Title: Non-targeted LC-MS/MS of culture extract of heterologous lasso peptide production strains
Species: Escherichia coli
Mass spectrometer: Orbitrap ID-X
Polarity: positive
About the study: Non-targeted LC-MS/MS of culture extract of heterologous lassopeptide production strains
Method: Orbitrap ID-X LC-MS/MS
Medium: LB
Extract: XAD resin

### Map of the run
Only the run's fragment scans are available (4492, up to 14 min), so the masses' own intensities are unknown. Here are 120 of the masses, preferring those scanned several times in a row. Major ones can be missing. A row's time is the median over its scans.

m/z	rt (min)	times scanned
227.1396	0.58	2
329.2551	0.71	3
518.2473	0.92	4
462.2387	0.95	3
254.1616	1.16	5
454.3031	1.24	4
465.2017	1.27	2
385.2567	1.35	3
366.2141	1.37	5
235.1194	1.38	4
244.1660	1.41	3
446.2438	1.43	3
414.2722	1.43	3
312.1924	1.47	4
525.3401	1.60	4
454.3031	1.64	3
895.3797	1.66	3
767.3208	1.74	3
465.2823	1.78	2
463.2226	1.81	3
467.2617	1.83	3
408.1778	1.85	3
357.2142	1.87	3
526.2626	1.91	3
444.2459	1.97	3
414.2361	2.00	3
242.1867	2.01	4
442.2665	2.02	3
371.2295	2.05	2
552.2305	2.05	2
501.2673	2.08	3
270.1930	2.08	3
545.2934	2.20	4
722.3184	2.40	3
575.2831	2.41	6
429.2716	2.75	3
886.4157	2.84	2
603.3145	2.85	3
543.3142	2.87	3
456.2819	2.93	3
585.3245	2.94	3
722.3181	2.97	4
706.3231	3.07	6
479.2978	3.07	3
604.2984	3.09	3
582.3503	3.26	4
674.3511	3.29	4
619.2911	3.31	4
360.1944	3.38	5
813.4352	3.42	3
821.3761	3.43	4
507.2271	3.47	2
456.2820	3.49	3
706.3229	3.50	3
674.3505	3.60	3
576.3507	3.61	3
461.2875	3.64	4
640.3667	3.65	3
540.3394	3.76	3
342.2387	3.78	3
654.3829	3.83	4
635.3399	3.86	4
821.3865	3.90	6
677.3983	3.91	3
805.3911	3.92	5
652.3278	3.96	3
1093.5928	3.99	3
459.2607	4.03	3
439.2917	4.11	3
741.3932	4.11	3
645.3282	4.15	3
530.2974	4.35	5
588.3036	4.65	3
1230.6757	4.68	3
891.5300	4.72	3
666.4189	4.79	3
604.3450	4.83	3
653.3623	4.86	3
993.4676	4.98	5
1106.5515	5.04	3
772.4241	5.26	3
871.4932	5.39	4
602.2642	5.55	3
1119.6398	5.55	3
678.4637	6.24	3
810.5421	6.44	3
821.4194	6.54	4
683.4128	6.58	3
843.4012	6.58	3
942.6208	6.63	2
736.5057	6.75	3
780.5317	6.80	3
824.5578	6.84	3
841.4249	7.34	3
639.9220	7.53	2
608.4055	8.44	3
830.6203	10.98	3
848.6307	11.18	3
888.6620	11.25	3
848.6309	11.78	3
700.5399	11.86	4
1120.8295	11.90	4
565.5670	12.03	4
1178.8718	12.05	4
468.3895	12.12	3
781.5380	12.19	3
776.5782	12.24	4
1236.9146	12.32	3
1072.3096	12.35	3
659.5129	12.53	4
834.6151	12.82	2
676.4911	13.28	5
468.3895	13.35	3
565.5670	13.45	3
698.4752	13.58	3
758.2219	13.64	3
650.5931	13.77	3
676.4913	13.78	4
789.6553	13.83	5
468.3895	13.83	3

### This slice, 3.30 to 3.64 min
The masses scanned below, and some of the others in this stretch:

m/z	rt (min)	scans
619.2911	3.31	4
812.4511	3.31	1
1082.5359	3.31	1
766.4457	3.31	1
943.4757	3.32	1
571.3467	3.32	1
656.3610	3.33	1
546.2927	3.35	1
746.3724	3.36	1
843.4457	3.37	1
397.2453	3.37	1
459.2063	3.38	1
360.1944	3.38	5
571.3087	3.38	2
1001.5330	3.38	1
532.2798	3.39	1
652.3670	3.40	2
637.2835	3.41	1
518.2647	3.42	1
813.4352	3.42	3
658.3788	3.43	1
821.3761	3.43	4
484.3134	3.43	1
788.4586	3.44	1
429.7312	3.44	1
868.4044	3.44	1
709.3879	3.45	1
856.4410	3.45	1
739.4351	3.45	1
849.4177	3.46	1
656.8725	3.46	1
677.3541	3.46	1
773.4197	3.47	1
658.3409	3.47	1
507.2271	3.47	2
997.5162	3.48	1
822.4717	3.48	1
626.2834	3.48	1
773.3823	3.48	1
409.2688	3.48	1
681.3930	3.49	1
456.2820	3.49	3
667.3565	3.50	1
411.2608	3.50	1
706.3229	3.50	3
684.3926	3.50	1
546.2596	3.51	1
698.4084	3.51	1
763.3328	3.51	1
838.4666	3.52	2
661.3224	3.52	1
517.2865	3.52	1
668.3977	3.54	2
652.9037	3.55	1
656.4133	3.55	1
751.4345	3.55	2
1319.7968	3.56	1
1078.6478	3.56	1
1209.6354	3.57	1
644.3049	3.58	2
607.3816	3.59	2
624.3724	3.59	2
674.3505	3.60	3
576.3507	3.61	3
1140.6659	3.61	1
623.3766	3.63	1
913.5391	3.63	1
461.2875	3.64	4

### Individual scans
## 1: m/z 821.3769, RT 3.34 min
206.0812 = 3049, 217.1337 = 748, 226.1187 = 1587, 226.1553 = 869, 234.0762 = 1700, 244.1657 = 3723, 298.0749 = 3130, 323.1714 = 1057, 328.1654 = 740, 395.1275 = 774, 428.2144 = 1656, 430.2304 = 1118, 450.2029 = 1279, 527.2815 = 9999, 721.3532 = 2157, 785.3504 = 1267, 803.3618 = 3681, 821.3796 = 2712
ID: Not annotated.

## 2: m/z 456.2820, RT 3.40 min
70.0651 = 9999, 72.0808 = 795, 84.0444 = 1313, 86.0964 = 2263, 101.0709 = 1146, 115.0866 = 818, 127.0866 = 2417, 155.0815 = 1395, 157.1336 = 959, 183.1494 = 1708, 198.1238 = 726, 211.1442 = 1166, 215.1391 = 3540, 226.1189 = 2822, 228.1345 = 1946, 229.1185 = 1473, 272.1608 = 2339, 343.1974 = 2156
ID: C21H38N5O6+; most likely C21H37N5O6 as [M+H]+. No structure assigned. (p = 0.96).
Assigned peaks:
- m/z 343.1974 C15H27N4O5+
- m/z 272.1608 C12H22N3O4+
- m/z 229.1185 C10H17N2O4+
- m/z 228.1345 C10H18N3O3+
- m/z 226.1189 C10H16N3O3+
- m/z 215.1391 C10H19N2O3+
- m/z 211.1442 C11H19N2O2+
- m/z 198.1238 C9H16N3O2+
- m/z 183.1494 C10H19N2O+
- m/z 157.1336 C8H17N2O+
- m/z 155.0815 C7H11N2O2+
- m/z 127.0866 C6H11N2O+
- m/z 115.0866 C5H11N2O+
- m/z 101.0709 C4H9N2O+
- m/z 86.0964 C5H12N+
- m/z 84.0444 C4H6NO+
- m/z 72.0808 C4H10N+
- m/z 70.0651 C4H8N+

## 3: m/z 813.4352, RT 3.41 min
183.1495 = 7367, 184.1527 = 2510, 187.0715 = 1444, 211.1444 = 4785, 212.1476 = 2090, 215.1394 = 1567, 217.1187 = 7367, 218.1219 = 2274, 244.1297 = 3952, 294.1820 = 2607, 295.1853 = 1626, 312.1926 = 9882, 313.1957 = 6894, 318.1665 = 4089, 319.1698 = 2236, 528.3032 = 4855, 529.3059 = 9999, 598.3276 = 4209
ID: C36H61N8O13+; most likely C36H60N8O13 as [M+H]+. No structure assigned. A better scan would help confirm this. (p = 0.89).
Assigned peaks:
- m/z 319.1698 C22H23O2+
- m/z 294.1820 C15H24N3O3+
- m/z 215.1394 C10H19N2O3+
- m/z 211.1444 C11H19N2O2+
- m/z 187.0715 C7H11N2O4+
- m/z 183.1495 C10H19N2O+

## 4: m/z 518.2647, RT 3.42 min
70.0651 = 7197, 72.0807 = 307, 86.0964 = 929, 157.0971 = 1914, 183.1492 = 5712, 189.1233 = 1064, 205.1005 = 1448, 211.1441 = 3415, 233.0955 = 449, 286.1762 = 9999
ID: C22H40N5O7S+; most likely C22H39N5O7S as [M+H]+. No structure assigned. (p = 0.98).
Assigned peaks:
- m/z 286.1762 C13H24N3O4+
- m/z 211.1441 C11H19N2O2+
- m/z 189.1233 C8H17N2O3+
- m/z 183.1492 C10H19N2O+
- m/z 157.0971 C7H13N2O2+
- m/z 86.0964 C5H12N+
- m/z 70.0651 C4H8N+

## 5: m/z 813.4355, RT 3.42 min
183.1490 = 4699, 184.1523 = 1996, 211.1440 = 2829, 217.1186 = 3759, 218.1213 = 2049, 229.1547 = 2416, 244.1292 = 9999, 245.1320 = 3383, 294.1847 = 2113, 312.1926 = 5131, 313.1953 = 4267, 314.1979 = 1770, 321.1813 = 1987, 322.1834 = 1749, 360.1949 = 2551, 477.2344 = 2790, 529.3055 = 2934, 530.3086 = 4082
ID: C36H61N8O13+; most likely C36H60N8O13 as [M+H]+. No structure assigned. A better scan would help confirm this. (p = 0.86).
Assigned peaks:
- m/z 360.1949 C24H26NO2+
- m/z 322.1834 C10H24N7O5+
- m/z 294.1847 C20H24NO+
- m/z 244.1292 C10H18N3O4+
- m/z 229.1547 C11H21N2O3+
- m/z 217.1186 C9H17N2O4+
- m/z 211.1440 C11H19N2O2+
- m/z 183.1490 C10H19N2O+

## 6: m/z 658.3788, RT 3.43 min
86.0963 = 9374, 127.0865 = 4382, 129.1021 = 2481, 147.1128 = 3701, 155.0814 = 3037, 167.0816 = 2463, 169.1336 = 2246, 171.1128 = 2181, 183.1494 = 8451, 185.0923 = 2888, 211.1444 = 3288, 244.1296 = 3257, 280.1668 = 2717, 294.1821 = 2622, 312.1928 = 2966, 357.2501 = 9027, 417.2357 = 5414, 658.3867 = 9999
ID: Low-mass fragments fit 171.1128 C8H15N2O2+, 169.1336 C9H17N2O+, 167.0816 C8H11N2O2+, 155.0814 C7H11N2O2+, 147.1128 C6H15N2O2+, 129.1021 C6H13N2O+, 127.0865 C6H11N2O+, 86.0963 C5H12N+.

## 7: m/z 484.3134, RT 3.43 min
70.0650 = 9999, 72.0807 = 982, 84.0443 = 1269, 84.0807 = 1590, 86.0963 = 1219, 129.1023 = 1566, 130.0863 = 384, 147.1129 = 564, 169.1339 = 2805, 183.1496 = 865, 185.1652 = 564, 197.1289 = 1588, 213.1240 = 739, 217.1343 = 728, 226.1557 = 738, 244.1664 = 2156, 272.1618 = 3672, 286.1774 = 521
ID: C23H42N5O6+; most likely C23H41N5O6 as [M+H]+. No structure assigned. (p = 0.93). Likely class: Polypeptides.
Assigned peaks:
- m/z 244.1664 C11H22N3O3+
- m/z 226.1557 C11H20N3O2+
- m/z 217.1343 C13H17N2O+
- m/z 213.1240 C10H17N2O3+
- m/z 197.1289 C10H17N2O2+
- m/z 185.1652 C10H21N2O+
- m/z 183.1496 C10H19N2O+
- m/z 169.1339 C9H17N2O+
- m/z 147.1129 C6H15N2O2+
- m/z 129.1023 C6H13N2O+
- m/z 86.0963 C5H12N+
- m/z 84.0807 C5H10N+
- m/z 84.0443 C4H6NO+
- m/z 72.0807 C4H10N+
- m/z 70.0650 C4H8N+

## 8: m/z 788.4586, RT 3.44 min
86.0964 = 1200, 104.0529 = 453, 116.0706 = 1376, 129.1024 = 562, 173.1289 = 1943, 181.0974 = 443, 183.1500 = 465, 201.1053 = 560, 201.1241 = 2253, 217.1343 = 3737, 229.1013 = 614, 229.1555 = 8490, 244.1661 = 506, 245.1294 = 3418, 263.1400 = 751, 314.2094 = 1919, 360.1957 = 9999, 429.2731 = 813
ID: Low-mass fragments fit 173.1289 C8H17N2O2+, 129.1024 C6H13N2O+, 116.0706 C5H10NO2+, 86.0964 C5H12N+.

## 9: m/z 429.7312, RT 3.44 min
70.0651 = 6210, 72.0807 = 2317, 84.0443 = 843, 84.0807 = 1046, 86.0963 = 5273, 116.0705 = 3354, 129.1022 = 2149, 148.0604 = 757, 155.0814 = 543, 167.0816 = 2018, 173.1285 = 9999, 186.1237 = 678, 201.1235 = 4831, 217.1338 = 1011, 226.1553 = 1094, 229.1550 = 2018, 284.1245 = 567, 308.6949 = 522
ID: Low-mass fragments fit 173.1285 C8H17N2O2+, 167.0816 C8H11N2O2+, 155.0814 C7H11N2O2+, 148.0604 C5H10NO4+, 129.1022 C6H13N2O+, 116.0705 C5H10NO2+, 86.0963 C5H12N+, 84.0807 C5H10N+, 84.0443 C4H6NO+, 72.0807 C4H10N+, 70.0651 C4H8N+.

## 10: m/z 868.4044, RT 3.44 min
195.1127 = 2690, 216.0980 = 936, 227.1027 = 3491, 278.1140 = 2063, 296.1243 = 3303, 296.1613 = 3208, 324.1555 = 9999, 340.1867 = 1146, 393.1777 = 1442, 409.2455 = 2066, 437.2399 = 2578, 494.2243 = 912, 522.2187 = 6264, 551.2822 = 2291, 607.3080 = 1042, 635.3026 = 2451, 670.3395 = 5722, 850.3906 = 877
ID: Ion formula probably C37H58N9O15+. A better scan would help confirm this. (p = 0.76).
Assigned peaks:
- m/z 850.3906 C37H56N9O14+ loss of H2O
- m/z 227.1027 C10H15N2O4+
- m/z 216.0980 C8H14N3O4+
- m/z 195.1127 C10H15N2O2+

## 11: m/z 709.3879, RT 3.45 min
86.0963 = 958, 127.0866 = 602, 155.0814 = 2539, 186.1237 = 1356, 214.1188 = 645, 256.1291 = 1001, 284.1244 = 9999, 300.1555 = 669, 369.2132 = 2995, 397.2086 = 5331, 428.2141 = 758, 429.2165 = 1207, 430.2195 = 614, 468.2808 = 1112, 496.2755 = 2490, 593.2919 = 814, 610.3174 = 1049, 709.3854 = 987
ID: C32H53N8O10+; most likely C32H52N8O10 as [M+H]+. No structure assigned. (p = 0.94). Likely class: Carboxylic acids and derivatives.
Assigned peaks:
- m/z 709.3854 C32H53N8O10+ (precursor)
- m/z 610.3174 C27H44N7O9+ loss of C5H9NO
- m/z 593.2919 C27H41N6O9+
- m/z 496.2755 C23H38N5O7+
- m/z 428.2141 C18H30N5O7+
- m/z 256.1291 C11H18N3O4+
- m/z 214.1188 C9H16N3O3+
- m/z 186.1237 C8H16N3O2+
- m/z 155.0814 C7H11N2O2+
- m/z 127.0866 C6H11N2O+
- m/z 86.0963 C5H12N+

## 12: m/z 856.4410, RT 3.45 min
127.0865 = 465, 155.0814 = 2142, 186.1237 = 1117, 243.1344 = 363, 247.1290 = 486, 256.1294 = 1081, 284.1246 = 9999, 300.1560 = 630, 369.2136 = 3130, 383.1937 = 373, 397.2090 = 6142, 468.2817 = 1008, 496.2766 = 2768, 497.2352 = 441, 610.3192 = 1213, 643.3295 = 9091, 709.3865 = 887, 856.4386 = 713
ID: C37H62N9O14+; most likely C37H61N9O14 as [M+H]+. No structure assigned. (p = 0.82). Likely class: Carboxylic acids and derivatives.
Structure candidates for C37H61N9O14 [M+H]+, most likely first:
- CCC(C)C(NC(=O)C(CCC(=O)O)NC(=O)CNC(=O)C1CCCN1C(=O)C(NC(=O)C(N)CC(N)=O)C(C)C)C(=O)NC(C(=O)NC(CCC(=O)O)C(=O)O)C(C)C (in silico) (7%)
- CC(C)CC(NC(=O)C(CCC(=O)O)NC(=O)CNC(=O)C1CCCN1C(=O)C(NC(=O)C(N)CC(N)=O)C(C)C)C(=O)NC(C(=O)NC(CCC(=O)O)C(=O)O)C(C)C (in silico) (4%)
- other (89%)
Assigned peaks:
- m/z 856.4386 C37H62N9O14+ (precursor)
- m/z 643.3295 C28H47N6O11+
- m/z 256.1294 C11H18N3O4+
- m/z 247.1290 C10H19N2O5+
- m/z 186.1237 C8H16N3O2+
- m/z 155.0814 C7H11N2O2+
- m/z 127.0865 C6H11N2O+

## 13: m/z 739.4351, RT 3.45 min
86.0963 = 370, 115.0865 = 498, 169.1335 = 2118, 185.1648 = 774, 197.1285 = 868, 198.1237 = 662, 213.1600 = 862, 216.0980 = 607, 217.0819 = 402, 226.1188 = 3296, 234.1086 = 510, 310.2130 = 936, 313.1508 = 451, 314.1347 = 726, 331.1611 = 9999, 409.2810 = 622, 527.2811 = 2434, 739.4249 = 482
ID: C34H59N8O10+; most likely C34H58N8O10 as [M+H]+. No structure assigned. (p = 0.94).
Assigned peaks:
- m/z 527.2811 C23H39N6O8+
- m/z 310.2130 C16H28N3O3+
- m/z 234.1086 C8H16N3O5+
- m/z 226.1188 C10H16N3O3+
- m/z 217.0819 C8H13N2O5+
- m/z 216.0980 C8H14N3O4+
- m/z 213.1600 C11H21N2O2+
- m/z 198.1237 C9H16N3O2+
- m/z 197.1285 C10H17N2O2+
- m/z 185.1648 C10H21N2O+
- m/z 169.1335 C9H17N2O+
- m/z 115.0865 C5H11N2O+

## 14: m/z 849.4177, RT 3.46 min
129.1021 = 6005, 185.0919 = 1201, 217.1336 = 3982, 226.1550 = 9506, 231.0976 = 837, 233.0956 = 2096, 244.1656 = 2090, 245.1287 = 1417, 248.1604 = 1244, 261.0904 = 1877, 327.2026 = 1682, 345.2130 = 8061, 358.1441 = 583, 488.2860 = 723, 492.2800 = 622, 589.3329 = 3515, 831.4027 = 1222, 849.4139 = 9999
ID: Low-mass fragments fit 129.1021 C6H13N2O+.

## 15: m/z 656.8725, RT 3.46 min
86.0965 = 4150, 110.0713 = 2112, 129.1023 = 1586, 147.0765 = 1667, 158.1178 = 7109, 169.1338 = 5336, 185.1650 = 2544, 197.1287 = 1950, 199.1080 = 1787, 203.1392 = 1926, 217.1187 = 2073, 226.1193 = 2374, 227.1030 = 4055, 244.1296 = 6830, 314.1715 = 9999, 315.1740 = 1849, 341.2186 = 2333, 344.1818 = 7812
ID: Low-mass fragments fit 169.1338 C9H17N2O+, 158.1178 C8H16NO2+, 147.0765 C5H11N2O3+, 129.1023 C6H13N2O+, 110.0713 C5H8N3+, 86.0965 C5H12N+.

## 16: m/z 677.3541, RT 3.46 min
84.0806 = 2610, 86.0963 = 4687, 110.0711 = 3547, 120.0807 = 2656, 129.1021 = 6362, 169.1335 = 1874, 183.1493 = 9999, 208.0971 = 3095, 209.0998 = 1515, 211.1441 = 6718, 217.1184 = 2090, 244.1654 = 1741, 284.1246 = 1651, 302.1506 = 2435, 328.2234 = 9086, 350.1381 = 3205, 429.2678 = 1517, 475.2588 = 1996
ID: Low-mass fragments fit 169.1335 C9H17N2O+, 129.1021 C6H13N2O+, 120.0807 C8H10N+, 110.0711 C5H8N3+, 86.0963 C5H12N+, 84.0806 C5H10N+.

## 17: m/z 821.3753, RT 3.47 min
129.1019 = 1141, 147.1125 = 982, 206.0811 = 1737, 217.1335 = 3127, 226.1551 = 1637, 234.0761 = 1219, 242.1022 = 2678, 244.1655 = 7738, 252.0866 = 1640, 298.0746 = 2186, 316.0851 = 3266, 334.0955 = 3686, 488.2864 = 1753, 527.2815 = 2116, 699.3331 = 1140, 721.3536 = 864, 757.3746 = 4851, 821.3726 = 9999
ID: Low-mass fragments fit 147.1125 C6H15N2O2+, 129.1019 C6H13N2O+.

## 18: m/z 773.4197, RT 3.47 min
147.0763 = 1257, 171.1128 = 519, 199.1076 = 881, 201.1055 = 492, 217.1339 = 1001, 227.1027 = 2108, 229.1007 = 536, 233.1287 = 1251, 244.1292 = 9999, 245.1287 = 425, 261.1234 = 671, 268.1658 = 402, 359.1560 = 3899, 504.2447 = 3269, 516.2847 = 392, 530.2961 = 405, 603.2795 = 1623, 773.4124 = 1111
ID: Low-mass fragments fit 171.1128 C8H15N2O2+, 147.0763 C5H11N2O3+.

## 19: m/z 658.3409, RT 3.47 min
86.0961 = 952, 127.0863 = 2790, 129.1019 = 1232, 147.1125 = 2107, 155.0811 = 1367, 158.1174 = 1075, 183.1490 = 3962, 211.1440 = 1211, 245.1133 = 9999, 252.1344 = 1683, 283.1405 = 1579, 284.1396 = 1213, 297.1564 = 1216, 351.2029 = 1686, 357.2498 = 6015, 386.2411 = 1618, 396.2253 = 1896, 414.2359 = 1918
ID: C28H48N7O11+; most likely C28H47N7O11 as [M+H]+. No structure assigned. A better scan would help confirm this. (p = 0.86).
Assigned peaks:
- m/z 357.2498 C17H33N4O4+
- m/z 351.2029 C17H27N4O4+
- m/z 297.1564 C13H21N4O4+
- m/z 284.1396 C16H18N3O2+
- m/z 283.1405 C12H19N4O4+
- m/z 252.1344 C12H18N3O3+
- m/z 245.1133 C10H17N2O5+
- m/z 211.1440 C11H19N2O2+
- m/z 183.1490 C10H19N2O+
- m/z 158.1174 C8H16NO2+
- m/z 155.0811 C7H11N2O2+
- m/z 147.1125 C6H15N2O2+
- m/z 129.1019 C6H13N2O+
- m/z 127.0863 C6H11N2O+
- m/z 86.0961 C5H12N+

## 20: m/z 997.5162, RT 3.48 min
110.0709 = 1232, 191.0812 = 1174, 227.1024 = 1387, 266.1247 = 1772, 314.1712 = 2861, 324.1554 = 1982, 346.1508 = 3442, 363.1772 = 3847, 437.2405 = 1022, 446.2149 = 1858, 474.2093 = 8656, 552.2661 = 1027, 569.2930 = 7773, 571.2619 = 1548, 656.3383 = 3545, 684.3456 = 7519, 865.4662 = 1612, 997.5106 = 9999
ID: Low-mass fragments fit 110.0709 C5H8N3+.

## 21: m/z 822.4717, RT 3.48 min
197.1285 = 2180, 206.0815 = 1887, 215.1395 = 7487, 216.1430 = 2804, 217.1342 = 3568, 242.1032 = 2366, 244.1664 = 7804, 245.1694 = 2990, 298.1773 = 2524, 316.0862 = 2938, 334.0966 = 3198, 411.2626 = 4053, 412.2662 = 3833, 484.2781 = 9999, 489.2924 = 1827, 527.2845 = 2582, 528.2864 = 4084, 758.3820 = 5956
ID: Not annotated.

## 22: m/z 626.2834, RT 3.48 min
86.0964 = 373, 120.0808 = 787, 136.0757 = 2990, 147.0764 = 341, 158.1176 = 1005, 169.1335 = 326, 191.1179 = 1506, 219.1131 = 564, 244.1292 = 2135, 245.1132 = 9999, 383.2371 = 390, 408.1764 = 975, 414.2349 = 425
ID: C31H40N5O9+; most likely C31H39N5O9 as [M+H]+. No structure assigned. (p = 0.97).
Structure candidates for C31H39N5O9 [M+H]+, most likely first:
- CC(N)C(=O)NC(Cc1ccccc1)C(=O)NC(Cc1ccc(O)cc1)C(=O)N1CCCC1C(=O)NC(CCC(=O)O)C(=O)O (in silico) (19%)
- other (81%)
Assigned peaks:
- m/z 414.2349 C18H32N5O6+
- m/z 408.1764 C19H26N3O7+
- m/z 245.1132 C10H17N2O5+
- m/z 244.1292 C10H18N3O4+
- m/z 219.1131 C12H15N2O2+
- m/z 191.1179 C11H15N2O+
- m/z 158.1176 C8H16NO2+
- m/z 136.0757 C8H10NO+
- m/z 120.0808 C8H10N+

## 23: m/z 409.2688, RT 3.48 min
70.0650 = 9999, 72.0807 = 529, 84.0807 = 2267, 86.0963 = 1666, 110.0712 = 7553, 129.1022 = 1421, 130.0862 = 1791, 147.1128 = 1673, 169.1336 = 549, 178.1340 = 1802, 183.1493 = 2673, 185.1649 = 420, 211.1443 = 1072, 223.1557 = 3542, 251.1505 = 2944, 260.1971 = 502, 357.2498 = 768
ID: Low-mass fragments fit 169.1336 C9H17N2O+, 147.1128 C6H15N2O2+, 130.0862 C6H12NO2+, 129.1022 C6H13N2O+, 110.0712 C5H8N3+, 86.0963 C5H12N+, 84.0807 C5H10N+, 72.0807 C4H10N+, 70.0650 C4H8N+.

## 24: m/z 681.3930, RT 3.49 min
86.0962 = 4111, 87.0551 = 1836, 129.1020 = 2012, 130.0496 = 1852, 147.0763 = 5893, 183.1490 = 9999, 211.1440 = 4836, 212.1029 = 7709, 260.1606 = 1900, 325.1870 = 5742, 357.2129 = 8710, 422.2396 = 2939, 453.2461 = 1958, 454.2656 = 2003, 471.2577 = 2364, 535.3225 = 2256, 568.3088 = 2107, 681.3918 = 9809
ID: Ion formula probably C31H53N8O9+. (p = 0.54).
Structure candidates for C31H52N8O9 [M+H]+, most likely first:
- CCC(C)C(NC(=O)C(CC(N)=O)NC(=O)C(N)CCC(N)=O)C(=O)N1CCCC1C(=O)N1CCCC1C(=O)NC(CC(C)C)C(=O)O (13%)
- other (87%)
Assigned peaks:
- m/z 681.3918 C31H53N8O9+ (precursor)
- m/z 568.3088 C25H42N7O8+
- m/z 535.3225 C26H43N6O6+
- m/z 454.2656 C21H36N5O6+
- m/z 453.2461 C20H33N6O6+
- m/z 260.1606 C11H22N3O4+
- m/z 212.1029 C9H14N3O3+
- m/z 211.1440 C11H19N2O2+
- m/z 183.1490 C10H19N2O+
- m/z 147.0763 C5H11N2O3+
- m/z 130.0496 C5H8NO3+
- m/z 129.1020 C6H13N2O+
- m/z 87.0551 C3H7N2O+
- m/z 86.0962 C5H12N+

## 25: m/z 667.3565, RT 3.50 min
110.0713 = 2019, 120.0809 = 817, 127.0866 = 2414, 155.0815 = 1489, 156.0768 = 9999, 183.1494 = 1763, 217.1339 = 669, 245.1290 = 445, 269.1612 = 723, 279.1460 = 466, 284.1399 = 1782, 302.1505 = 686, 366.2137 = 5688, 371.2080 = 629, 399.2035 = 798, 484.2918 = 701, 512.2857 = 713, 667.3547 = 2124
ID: C33H47N8O7+; most likely C33H46N8O7 as [M+H]+. No structure assigned. (p = 0.96). Likely class: Polypeptides.
Assigned peaks:
- m/z 667.3547 C33H47N8O7+ (precursor)
- m/z 512.2857 C27H38N5O5+
- m/z 484.2918 C26H38N5O4+
- m/z 371.2080 C20H27N4O3+
- m/z 366.2137 C17H28N5O4+
- m/z 302.1505 C16H20N3O3+
- m/z 284.1399 C16H18N3O2+
- m/z 279.1460 C13H19N4O3+
- m/z 269.1612 C12H21N4O3+
- m/z 245.1290 C14H17N2O2+
- m/z 217.1339 C13H17N2O+
- m/z 183.1494 C10H19N2O+
- m/z 156.0768 C6H10N3O2+
- m/z 155.0815 C7H11N2O2+
- m/z 127.0866 C6H11N2O+
- m/z 120.0809 C8H10N+
- m/z 110.0713 C5H8N3+

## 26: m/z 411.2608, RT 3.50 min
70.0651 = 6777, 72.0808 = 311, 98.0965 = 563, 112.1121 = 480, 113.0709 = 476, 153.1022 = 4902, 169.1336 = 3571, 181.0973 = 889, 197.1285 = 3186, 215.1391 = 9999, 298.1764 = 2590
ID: C20H35N4O5+; most likely C20H34N4O5 as [M+H]+. No structure assigned. (p = 0.98).
Assigned peaks:
- m/z 298.1764 C14H24N3O4+
- m/z 215.1391 C10H19N2O3+
- m/z 197.1285 C10H17N2O2+
- m/z 181.0973 C9H13N2O2+
- m/z 169.1336 C9H17N2O+
- m/z 153.1022 C8H13N2O+
- m/z 113.0709 C5H9N2O+
- m/z 112.1121 C7H14N+
- m/z 98.0965 C6H12N+
- m/z 70.0651 C4H8N+

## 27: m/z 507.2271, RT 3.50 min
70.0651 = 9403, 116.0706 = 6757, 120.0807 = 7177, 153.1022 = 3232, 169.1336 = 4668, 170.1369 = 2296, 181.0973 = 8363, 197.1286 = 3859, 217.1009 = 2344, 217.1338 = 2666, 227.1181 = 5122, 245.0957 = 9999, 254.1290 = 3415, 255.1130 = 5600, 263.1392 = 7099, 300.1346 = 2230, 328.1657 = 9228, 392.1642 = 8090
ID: C24H35N4O6S+; most likely C24H34N4O6S as [M+H]+. No structure assigned. (p = 0.96). Likely class: Polypeptides.
Structure candidates for C24H34N4O6S [M+H]+, most likely first:
- CS(=O)CCC(N)C(=O)N1CCCC1C(=O)NC(Cc1ccccc1)C(=O)N1CCCC1C(=O)O (in silico) (11%)
- other (89%)
Assigned peaks:
- m/z 392.1642 C19H26N3O4S+
- m/z 328.1657 C18H22N3O3+
- m/z 300.1346 C16H18N3O3+
- m/z 263.1392 C14H19N2O3+
- m/z 254.1290 C15H16N3O+
- m/z 217.1338 C13H17N2O+
- m/z 197.1286 C10H17N2O2+
- m/z 181.0973 C9H13N2O2+
- m/z 169.1336 C9H17N2O+
- m/z 153.1022 C8H13N2O+
- m/z 120.0807 C8H10N+
- m/z 116.0706 C5H10NO2+
- m/z 70.0651 C4H8N+

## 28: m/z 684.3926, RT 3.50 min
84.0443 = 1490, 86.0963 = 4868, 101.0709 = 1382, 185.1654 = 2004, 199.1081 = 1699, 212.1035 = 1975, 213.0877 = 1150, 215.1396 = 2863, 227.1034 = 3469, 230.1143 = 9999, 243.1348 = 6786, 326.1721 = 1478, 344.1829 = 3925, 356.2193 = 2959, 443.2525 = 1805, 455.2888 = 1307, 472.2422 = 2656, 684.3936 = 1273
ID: C31H54N7O10+; most likely C31H53N7O10 as [M+H]+. No structure assigned. A better scan would help confirm this. (p = 0.82).
Assigned peaks:
- m/z 684.3936 C31H54N7O10+ (precursor)
- m/z 472.2422 C22H36N2O9+•
- m/z 215.1396 C10H19N2O3+
- m/z 212.1035 C9H14N3O3+
- m/z 199.1081 C9H15N2O3+
- m/z 185.1654 C10H21N2O+
- m/z 101.0709 C4H9N2O+
- m/z 86.0963 C5H12N+
- m/z 84.0443 C4H6NO+

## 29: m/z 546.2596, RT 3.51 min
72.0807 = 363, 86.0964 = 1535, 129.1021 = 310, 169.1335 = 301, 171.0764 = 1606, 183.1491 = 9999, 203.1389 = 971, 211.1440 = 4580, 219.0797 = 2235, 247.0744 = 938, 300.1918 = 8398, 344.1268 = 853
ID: C23H40N5O8S+; most likely C23H39N5O8S as [M+H]+. No structure assigned. (p = 0.99).
Assigned peaks:
- m/z 344.1268 C14H22N3O5S+
- m/z 300.1918 C14H26N3O4+
- m/z 211.1440 C11H19N2O2+
- m/z 203.1389 C9H19N2O3+
- m/z 183.1491 C10H19N2O+
- m/z 171.0764 C7H11N2O3+
- m/z 86.0964 C5H12N+

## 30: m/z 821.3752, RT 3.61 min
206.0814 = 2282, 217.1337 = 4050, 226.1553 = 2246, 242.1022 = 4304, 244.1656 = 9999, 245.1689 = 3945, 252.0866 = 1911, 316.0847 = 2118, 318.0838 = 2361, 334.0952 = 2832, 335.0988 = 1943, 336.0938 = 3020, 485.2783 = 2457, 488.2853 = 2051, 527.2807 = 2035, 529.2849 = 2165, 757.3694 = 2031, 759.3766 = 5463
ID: No confident match or formula.

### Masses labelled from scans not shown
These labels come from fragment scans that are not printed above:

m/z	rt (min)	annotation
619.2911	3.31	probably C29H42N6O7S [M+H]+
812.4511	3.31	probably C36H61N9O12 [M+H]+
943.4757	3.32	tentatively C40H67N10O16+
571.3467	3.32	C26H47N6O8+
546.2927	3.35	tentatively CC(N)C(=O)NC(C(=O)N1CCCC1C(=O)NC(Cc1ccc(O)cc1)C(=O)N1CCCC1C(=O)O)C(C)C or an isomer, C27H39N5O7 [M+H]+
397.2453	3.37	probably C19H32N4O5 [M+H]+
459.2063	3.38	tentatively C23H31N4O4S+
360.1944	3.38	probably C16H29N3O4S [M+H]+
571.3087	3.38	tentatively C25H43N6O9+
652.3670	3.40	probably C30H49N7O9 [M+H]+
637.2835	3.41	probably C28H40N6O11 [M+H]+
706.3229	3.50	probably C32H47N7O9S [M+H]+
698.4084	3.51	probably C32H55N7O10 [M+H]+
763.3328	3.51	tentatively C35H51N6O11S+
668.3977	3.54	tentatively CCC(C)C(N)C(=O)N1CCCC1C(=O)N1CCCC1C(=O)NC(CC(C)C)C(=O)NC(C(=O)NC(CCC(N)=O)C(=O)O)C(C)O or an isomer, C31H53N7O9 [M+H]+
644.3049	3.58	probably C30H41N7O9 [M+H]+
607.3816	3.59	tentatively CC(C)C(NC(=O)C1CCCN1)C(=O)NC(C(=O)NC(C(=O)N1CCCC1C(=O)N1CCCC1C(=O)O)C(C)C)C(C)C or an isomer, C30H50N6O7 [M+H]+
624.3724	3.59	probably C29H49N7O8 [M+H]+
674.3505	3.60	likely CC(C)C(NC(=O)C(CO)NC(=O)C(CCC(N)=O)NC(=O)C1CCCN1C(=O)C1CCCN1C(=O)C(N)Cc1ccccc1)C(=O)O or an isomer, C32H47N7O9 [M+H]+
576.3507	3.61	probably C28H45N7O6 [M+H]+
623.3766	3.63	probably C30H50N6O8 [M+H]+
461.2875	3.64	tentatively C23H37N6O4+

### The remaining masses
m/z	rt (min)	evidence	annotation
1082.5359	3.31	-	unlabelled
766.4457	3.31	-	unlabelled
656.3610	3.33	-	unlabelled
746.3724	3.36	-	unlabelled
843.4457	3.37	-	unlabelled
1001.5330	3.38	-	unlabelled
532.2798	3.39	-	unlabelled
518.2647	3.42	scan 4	probably C22H39N5O7S [M+H]+
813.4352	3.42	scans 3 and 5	probably C36H60N8O13 [M+H]+
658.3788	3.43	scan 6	unlabelled
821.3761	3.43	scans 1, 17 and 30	unlabelled
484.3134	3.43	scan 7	probably C23H41N5O6 [M+H]+
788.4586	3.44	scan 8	unlabelled
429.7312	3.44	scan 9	unlabelled
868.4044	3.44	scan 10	tentatively C37H58N9O15+
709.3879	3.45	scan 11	probably C32H52N8O10 [M+H]+
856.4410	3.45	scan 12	probably C37H61N9O14 [M+H]+
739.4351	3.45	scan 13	probably C34H58N8O10 [M+H]+
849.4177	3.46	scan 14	unlabelled
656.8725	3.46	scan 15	unlabelled
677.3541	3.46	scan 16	unlabelled
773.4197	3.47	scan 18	unlabelled
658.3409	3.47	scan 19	probably C28H47N7O11 [M+H]+
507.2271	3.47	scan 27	probably C24H34N4O6S [M+H]+
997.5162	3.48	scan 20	unlabelled
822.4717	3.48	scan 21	unlabelled
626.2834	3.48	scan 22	probably C31H39N5O9 [M+H]+
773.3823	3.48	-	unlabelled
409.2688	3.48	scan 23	unlabelled
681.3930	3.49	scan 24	tentatively C31H53N8O9+
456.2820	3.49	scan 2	probably C21H37N5O6 [M+H]+
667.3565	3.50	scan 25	probably C33H46N8O7 [M+H]+
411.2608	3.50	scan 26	probably C20H34N4O5 [M+H]+
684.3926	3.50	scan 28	probably C31H53N7O10 [M+H]+
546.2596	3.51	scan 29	probably C23H39N5O8S [M+H]+
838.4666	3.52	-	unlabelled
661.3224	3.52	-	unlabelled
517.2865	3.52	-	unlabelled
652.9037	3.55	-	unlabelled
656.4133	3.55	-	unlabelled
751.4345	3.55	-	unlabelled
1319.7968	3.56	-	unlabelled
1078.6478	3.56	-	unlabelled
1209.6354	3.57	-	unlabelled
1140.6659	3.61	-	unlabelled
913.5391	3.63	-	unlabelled